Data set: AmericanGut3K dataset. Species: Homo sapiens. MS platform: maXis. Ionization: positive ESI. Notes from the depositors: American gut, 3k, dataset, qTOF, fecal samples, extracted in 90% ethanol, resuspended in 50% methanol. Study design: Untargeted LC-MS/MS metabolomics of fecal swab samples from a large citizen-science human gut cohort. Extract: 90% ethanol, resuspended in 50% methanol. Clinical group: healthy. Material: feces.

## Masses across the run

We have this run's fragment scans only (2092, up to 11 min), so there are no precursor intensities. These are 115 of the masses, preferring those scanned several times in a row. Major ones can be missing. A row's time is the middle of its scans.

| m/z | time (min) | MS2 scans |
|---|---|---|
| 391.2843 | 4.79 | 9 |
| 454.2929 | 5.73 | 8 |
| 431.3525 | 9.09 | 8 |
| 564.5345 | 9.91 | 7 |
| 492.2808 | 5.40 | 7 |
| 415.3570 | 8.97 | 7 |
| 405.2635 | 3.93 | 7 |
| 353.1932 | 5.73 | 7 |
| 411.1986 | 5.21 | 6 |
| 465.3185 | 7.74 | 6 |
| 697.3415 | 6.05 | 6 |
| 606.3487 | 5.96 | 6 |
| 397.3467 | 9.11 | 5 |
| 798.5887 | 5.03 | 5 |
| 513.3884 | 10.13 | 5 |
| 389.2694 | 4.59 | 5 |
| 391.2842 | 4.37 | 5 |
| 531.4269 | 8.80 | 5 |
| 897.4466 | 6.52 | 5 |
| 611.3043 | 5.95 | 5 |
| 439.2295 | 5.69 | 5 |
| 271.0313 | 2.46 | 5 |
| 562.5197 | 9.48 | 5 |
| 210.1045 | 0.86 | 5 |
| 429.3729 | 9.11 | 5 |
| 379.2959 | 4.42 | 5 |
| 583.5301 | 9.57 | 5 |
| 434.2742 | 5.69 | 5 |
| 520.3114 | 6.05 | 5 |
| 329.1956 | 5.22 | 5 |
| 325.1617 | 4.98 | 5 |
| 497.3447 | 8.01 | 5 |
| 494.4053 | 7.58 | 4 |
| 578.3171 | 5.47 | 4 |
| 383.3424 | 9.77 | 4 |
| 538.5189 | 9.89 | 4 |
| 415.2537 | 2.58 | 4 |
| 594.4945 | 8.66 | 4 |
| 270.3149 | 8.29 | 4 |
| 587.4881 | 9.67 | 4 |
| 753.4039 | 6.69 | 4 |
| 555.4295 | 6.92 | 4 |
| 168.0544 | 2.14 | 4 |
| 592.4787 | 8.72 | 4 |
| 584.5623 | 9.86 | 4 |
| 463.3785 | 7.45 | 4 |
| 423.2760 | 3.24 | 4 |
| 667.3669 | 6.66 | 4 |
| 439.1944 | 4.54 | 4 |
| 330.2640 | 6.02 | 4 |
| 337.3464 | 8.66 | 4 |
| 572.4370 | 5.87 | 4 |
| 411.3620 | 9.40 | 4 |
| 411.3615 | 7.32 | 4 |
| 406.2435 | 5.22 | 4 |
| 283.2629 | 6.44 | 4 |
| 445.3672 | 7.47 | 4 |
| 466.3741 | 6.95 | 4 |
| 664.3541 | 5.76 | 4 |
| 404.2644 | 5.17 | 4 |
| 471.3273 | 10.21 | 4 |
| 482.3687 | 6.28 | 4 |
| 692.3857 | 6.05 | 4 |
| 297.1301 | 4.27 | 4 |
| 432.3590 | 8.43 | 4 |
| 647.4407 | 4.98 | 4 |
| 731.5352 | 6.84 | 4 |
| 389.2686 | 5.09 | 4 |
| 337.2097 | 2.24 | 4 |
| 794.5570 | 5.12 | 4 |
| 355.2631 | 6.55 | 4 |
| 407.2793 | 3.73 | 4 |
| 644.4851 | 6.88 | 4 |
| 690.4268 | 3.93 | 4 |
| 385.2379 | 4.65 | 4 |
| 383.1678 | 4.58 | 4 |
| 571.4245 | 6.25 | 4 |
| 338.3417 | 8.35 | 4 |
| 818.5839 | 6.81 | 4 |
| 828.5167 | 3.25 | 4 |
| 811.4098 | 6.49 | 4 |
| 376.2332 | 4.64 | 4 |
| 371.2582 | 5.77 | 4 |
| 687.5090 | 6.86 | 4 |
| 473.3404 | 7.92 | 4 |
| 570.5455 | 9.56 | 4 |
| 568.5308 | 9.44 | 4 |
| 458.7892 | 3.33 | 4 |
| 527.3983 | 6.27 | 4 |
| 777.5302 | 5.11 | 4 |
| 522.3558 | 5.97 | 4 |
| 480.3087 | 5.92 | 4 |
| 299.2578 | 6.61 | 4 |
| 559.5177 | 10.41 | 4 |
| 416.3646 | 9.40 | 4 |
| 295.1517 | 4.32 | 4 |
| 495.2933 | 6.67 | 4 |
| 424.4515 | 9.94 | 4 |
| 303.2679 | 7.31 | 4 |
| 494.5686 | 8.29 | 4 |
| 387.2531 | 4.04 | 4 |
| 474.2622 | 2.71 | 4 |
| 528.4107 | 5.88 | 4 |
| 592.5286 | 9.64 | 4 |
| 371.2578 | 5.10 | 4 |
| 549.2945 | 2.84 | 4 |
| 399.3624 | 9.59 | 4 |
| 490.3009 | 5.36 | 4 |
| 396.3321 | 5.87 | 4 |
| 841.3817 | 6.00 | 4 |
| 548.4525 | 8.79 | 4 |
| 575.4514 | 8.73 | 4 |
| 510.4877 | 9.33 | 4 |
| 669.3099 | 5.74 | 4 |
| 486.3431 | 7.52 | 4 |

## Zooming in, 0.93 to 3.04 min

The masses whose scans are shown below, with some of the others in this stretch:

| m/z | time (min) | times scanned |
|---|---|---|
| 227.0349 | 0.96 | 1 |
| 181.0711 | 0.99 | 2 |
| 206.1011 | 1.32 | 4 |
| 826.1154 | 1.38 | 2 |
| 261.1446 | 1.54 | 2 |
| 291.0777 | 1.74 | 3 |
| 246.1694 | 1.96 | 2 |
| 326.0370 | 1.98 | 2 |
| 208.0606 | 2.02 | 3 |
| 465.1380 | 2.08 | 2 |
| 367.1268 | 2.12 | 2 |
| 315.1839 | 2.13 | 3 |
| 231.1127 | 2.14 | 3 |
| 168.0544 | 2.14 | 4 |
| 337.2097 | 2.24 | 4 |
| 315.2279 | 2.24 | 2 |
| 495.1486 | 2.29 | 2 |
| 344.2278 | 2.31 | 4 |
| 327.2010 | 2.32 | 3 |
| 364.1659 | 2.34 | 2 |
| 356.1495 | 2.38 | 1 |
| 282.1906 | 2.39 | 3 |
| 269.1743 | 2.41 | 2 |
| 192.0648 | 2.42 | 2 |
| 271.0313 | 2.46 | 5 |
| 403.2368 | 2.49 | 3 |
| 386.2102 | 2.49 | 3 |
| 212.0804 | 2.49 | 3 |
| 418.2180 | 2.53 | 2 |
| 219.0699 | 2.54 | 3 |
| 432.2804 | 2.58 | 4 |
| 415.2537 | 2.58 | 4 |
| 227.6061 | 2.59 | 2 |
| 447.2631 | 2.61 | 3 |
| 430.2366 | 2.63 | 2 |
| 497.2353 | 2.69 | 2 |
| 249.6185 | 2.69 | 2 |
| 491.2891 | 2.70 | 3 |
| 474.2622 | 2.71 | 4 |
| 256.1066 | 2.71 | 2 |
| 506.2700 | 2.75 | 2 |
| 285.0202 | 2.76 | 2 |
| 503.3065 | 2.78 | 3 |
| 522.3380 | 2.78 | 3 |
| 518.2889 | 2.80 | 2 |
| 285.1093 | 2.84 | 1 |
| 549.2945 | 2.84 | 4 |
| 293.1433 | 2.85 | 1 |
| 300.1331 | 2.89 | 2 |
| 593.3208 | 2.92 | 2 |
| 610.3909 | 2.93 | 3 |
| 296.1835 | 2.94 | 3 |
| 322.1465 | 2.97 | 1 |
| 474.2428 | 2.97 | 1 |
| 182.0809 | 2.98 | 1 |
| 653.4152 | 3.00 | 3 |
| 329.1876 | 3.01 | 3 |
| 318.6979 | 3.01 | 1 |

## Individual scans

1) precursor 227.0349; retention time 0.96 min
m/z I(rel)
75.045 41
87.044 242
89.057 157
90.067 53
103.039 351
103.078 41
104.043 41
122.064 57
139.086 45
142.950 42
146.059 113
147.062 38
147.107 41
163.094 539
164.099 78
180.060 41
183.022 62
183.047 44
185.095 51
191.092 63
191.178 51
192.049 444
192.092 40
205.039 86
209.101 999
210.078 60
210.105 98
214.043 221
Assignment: Fragments with one fitting formula: 103.039 C4H7O3+, 87.044 C4H7O2+.

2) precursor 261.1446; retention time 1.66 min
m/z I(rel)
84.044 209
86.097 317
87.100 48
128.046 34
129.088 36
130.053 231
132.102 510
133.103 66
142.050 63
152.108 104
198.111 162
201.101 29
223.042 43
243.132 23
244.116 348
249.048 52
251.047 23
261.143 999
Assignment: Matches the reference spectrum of gamma-Glutamylleucine. Formula C11H20N2O5, ion [M+H]+, structure CC(C)CC(NC(=O)CCC(N)C(=O)O)C(=O)O. Stereochemistry is not determined.
Peak formulas, by exact mass:
- 84.044: C4H6NO+
- 86.097: C5H12N+
- 130.053: C8H6N2+•
- 132.102: C6H14NO2+
- 142.050: C6H8NO3+
- 152.108: C9H14NO+
- 198.111: C10H16NO3+ (loss of CH5NO2)
- 261.143: C11H21N2O5+ (precursor)

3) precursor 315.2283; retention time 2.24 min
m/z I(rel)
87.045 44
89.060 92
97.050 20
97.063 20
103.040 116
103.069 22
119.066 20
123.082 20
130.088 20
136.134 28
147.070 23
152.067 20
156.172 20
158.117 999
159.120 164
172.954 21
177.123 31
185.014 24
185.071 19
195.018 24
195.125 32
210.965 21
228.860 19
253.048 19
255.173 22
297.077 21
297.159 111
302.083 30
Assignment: Ion formula probably C16H31N2O4+.
Peak formulas, by exact mass:
- 87.045: C4H7O2+
- 103.040: C4H7O3+
- 158.117: C8H16NO2+

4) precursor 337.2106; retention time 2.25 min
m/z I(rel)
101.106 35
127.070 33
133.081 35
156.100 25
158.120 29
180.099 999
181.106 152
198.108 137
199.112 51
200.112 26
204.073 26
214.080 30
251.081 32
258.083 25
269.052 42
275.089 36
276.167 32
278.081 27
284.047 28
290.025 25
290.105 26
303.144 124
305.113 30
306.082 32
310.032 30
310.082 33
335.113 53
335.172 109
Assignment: The ion is C16H30N2NaO4+. A better scan would help confirm this.
Peak formulas, by exact mass:
- 180.099: C8H15NNaO2+

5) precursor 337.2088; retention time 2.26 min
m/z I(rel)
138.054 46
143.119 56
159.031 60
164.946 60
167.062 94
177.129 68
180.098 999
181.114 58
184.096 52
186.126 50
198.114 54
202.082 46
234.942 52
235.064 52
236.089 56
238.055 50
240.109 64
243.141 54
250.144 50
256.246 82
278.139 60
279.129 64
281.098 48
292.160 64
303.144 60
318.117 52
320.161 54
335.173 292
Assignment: The ion is C16H30N2NaO4+. A better scan would help confirm this.

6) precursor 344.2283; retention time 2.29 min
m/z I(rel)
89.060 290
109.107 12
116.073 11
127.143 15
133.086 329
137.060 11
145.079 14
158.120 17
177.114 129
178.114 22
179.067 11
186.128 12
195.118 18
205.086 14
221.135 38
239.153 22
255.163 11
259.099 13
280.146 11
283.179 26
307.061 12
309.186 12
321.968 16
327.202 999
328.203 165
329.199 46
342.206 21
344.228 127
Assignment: Likely heptaethylene glycol, OCCOCCOCCOCCOCCOCCOCCO (C14H30O8, [M+NH4]+). A better scan would help confirm this.
Possible structures for C14H30O8 [M+NH4]+ (probability):
- heptaethylene glycol, OCCOCCOCCOCCOCCOCCOCCO 0.89
- not listed 0.11
Peak formulas, by exact mass:
- 89.060: C4H9O2+ from *CCOCCO
- 133.086: C6H13O3+ from *CCOCCOCCO
- 177.114: C11H15NO+•
- 327.202: C14H31O8+ (loss of NH3)
- 344.228: C14H34NO8+ (precursor)

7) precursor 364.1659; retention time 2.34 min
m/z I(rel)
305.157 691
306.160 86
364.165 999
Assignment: The ion is C21H22N3O3+. A better scan would help confirm this.

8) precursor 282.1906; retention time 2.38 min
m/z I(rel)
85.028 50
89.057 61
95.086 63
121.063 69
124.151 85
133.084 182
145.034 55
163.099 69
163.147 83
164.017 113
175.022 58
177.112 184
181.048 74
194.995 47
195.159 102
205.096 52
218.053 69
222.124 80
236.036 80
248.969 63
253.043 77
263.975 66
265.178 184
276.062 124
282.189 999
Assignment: Ion formula probably C12H28NO6+.

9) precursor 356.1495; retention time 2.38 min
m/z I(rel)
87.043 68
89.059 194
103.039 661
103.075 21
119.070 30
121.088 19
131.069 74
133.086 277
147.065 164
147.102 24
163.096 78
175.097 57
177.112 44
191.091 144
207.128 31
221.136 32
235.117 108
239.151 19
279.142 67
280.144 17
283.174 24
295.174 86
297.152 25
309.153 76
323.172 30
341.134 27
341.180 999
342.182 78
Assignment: Fragments with one fitting formula: 103.039 C4H7O3+, 89.059 C4H9O2+, 87.043 C4H7O2+.

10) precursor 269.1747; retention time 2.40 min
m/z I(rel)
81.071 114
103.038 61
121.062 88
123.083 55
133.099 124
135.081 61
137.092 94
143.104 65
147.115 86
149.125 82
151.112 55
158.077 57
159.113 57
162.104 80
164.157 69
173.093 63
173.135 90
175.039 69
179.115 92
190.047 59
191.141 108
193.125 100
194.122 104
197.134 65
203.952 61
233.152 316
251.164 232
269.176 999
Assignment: Mass differences fit H2O to 251.164. Fragments with one fitting formula: 151.112 C10H15O+, 135.081 C9H11O+, 81.071 C6H9+.

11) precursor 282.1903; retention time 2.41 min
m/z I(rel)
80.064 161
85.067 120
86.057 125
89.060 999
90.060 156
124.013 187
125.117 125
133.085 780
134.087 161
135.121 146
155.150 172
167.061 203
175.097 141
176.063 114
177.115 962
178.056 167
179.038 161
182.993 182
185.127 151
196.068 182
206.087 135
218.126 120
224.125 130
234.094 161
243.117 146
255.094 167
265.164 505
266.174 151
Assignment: Mass differences fit NH3 to 265.164. Formula candidates: C12H28NO6+ 0.57. Top candidate: [M+NH4]+ of C12H24O6. Assuming C12H28NO6+: assigned product ions: 265.164 C12H25O6+, 133.085 C6H13O3+, 89.060 C4H9O2+.

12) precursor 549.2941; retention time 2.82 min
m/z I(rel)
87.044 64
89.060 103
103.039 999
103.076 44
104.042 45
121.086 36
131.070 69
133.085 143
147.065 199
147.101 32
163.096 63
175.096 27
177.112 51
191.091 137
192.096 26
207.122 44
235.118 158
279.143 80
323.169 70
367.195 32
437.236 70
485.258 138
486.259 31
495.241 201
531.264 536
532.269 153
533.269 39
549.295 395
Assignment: Fragments with one fitting formula: 103.039 C4H7O3+, 89.060 C4H9O2+, 87.044 C4H7O2+.

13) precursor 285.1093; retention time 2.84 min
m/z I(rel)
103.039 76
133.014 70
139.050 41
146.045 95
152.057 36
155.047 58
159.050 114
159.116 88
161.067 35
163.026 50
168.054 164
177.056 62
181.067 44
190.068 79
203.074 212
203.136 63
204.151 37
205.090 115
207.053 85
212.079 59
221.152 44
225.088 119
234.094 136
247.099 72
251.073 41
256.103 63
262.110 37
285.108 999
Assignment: Mass differences fit C2H4O2 to 225.088. Fragments with one fitting formula: 159.116 C12H15+, 139.050 C6H7N2O2+, 103.039 C4H7O3+.

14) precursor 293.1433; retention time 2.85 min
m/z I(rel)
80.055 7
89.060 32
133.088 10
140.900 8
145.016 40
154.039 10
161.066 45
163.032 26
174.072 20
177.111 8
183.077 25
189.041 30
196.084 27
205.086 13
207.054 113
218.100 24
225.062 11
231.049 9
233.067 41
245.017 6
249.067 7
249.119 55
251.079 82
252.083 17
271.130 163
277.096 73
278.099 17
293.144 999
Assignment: Likely calcium adduct ion: CaC15H25O3+.

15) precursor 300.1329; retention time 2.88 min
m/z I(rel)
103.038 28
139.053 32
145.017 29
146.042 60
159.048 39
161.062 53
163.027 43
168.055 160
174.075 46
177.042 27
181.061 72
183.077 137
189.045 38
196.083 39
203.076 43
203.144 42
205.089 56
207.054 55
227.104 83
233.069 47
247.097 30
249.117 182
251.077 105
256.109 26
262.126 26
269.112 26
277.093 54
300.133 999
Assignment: Ion formula probably C16H18N3O3+. A better scan would help confirm this.

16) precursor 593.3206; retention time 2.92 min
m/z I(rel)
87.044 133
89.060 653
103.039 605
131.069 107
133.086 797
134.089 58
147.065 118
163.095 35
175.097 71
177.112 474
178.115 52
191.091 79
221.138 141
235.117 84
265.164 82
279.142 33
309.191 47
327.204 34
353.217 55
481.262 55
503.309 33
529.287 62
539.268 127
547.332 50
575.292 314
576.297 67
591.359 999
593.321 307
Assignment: Fragments with one fitting formula: 103.039 C4H7O3+, 89.060 C4H9O2+, 87.044 C4H7O2+.

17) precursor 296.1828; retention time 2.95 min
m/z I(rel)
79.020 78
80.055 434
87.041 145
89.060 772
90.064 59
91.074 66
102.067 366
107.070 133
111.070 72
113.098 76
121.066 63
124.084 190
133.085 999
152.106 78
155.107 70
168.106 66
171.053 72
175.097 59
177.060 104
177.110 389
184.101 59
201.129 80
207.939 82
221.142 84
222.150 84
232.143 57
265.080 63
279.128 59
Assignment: Fragments with one fitting formula: 155.107 C9H15O2+, 107.070 C4H11O3+.

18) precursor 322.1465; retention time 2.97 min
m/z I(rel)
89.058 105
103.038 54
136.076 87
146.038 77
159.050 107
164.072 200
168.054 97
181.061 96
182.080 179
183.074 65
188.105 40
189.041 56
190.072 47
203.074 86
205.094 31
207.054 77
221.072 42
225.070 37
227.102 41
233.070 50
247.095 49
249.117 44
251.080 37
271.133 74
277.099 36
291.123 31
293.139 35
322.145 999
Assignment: Fragments with one fitting formula: 136.076 C8H10NO+.

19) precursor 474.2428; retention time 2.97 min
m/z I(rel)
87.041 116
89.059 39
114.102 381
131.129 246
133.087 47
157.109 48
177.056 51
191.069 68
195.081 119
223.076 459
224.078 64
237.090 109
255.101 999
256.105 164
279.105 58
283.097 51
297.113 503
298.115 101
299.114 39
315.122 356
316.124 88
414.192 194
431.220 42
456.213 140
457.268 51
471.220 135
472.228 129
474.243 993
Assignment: Fragments with one fitting formula: 131.129 C5H15N4+, 114.102 C5H12N3+.

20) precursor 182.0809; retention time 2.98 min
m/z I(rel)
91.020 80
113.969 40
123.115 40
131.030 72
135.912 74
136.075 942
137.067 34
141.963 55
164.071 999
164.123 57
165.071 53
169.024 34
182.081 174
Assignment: C9H12NO3+; most likely C9H11NO3 as [M+H]+. No structure assigned. A better scan would help confirm this.
Peak formulas, by exact mass:
- 136.075: C8H10NO+ (loss of CH2O2)
- 164.071: C9H10NO2+ (loss of H2O)
- 182.081: C9H12NO3+ (precursor)

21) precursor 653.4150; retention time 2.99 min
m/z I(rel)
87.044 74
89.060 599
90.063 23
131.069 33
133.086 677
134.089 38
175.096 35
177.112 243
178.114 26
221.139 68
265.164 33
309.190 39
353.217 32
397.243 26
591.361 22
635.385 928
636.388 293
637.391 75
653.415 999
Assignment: Fragments with one fitting formula: 89.060 C4H9O2+, 87.044 C4H7O2+.

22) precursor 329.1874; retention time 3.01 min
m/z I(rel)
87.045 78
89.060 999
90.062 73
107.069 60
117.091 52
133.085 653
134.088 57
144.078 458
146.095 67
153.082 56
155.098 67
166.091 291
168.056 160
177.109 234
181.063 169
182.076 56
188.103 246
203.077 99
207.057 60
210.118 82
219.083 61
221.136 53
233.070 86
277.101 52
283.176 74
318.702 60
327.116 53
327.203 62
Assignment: Ion formula probably C19H25N2O3+. A better scan would help confirm this.
Peak formulas, by exact mass:
- 87.045: C4H7O2+
- 117.091: C6H13O2+
- 146.095: C10H12N+
- 168.056: C12H8O+•

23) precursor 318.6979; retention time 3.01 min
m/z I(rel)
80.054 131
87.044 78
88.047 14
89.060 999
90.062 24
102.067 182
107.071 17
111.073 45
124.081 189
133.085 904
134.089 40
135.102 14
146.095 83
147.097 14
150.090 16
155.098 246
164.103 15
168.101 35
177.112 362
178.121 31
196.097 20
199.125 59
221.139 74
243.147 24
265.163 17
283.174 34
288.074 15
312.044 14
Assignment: Fragments with one fitting formula: 89.060 C4H9O2+, 87.044 C4H7O2+.

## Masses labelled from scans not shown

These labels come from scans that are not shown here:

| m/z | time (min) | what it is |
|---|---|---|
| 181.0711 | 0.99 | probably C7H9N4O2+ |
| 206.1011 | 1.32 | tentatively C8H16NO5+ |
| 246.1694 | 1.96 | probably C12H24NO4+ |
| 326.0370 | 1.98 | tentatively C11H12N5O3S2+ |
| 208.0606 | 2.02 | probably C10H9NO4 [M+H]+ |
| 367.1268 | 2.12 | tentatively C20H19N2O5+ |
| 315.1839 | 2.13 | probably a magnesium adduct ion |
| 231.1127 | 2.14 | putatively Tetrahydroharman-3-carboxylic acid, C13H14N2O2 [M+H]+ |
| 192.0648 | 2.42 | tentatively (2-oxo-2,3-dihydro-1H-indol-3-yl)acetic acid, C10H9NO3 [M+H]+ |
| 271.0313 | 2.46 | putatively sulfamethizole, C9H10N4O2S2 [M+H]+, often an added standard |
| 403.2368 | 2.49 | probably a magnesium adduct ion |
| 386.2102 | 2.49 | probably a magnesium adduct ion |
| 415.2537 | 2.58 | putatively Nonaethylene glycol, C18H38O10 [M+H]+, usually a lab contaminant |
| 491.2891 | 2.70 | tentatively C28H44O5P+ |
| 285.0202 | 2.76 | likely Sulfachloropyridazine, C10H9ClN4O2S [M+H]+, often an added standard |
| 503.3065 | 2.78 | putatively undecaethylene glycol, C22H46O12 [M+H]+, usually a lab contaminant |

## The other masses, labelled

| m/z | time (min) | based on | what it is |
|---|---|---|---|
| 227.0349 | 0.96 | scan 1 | unlabelled |
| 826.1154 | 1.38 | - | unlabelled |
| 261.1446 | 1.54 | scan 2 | putatively gamma-Glutamylleucine or an isomer, C11H20N2O5 [M+H]+ |
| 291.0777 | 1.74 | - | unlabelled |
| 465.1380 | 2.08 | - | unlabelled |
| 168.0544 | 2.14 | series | probably an ethoxylated polymer, in a series 44.026 Da apart in neutral mass |
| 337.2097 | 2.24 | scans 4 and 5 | probably C16H30N2NaO4+ |
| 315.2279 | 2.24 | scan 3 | tentatively C16H31N2O4+ |
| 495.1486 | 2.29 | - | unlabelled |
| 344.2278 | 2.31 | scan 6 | likely heptaethylene glycol, C14H30O8 [M+NH4]+, usually a lab contaminant |
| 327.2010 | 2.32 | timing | probably [M+H]+ of the molecule that gives 344.2278 (likely heptaethylene glycol), usually a lab contaminant |
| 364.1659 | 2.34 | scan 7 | probably C21H22N3O3+ |
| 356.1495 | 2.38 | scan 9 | unlabelled |
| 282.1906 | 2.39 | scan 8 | tentatively C12H28NO6+ |
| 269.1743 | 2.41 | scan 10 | unlabelled |
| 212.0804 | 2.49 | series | probably an ethoxylated polymer, in a series 44.026 Da apart in neutral mass |
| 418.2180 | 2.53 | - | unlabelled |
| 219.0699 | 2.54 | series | probably an ethoxylated polymer, in a series 44.026 Da apart in neutral mass |
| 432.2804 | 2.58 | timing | probably [M+NH4]+ of the molecule that gives 415.2537 (putatively Nonaethylene glycol), usually a lab contaminant |
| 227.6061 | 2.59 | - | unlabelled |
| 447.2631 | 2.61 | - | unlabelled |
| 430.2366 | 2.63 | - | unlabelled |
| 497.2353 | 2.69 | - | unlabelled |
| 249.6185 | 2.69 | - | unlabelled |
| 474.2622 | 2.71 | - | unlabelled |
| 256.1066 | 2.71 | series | probably an ethoxylated polymer, in a series 44.026 Da apart in neutral mass |
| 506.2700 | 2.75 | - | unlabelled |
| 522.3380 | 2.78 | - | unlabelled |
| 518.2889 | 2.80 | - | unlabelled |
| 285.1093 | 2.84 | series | probably an ethoxylated polymer, in a series 44.026 Da apart in neutral mass |
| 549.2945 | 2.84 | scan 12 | unlabelled |
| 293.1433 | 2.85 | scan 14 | probably a calcium adduct ion |
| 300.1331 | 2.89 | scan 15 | tentatively C16H18N3O3+ |
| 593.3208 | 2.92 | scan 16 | unlabelled |
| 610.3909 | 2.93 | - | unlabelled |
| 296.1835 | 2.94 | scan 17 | unlabelled |
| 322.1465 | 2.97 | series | probably an ethoxylated polymer, in a series 44.026 Da apart in neutral mass |
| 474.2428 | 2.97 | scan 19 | unlabelled |
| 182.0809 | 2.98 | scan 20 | probably C9H11NO3 [M+H]+ |
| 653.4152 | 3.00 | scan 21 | unlabelled |
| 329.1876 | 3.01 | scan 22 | tentatively C19H25N2O3+ |
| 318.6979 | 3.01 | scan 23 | unlabelled |

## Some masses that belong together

- At 2.31 min, 2 masses probably come from one molecule, likely heptaethylene glycol (C14H30O8), usually a lab contaminant: 344.2278 [M+NH4]+ and 327.2010 [M+H]+.
- At 2.58 min, 2 masses probably come from one molecule, putatively Nonaethylene glycol (C18H38O10), usually a lab contaminant: 415.2537 [M+H]+ and 432.2804 [M+NH4]+.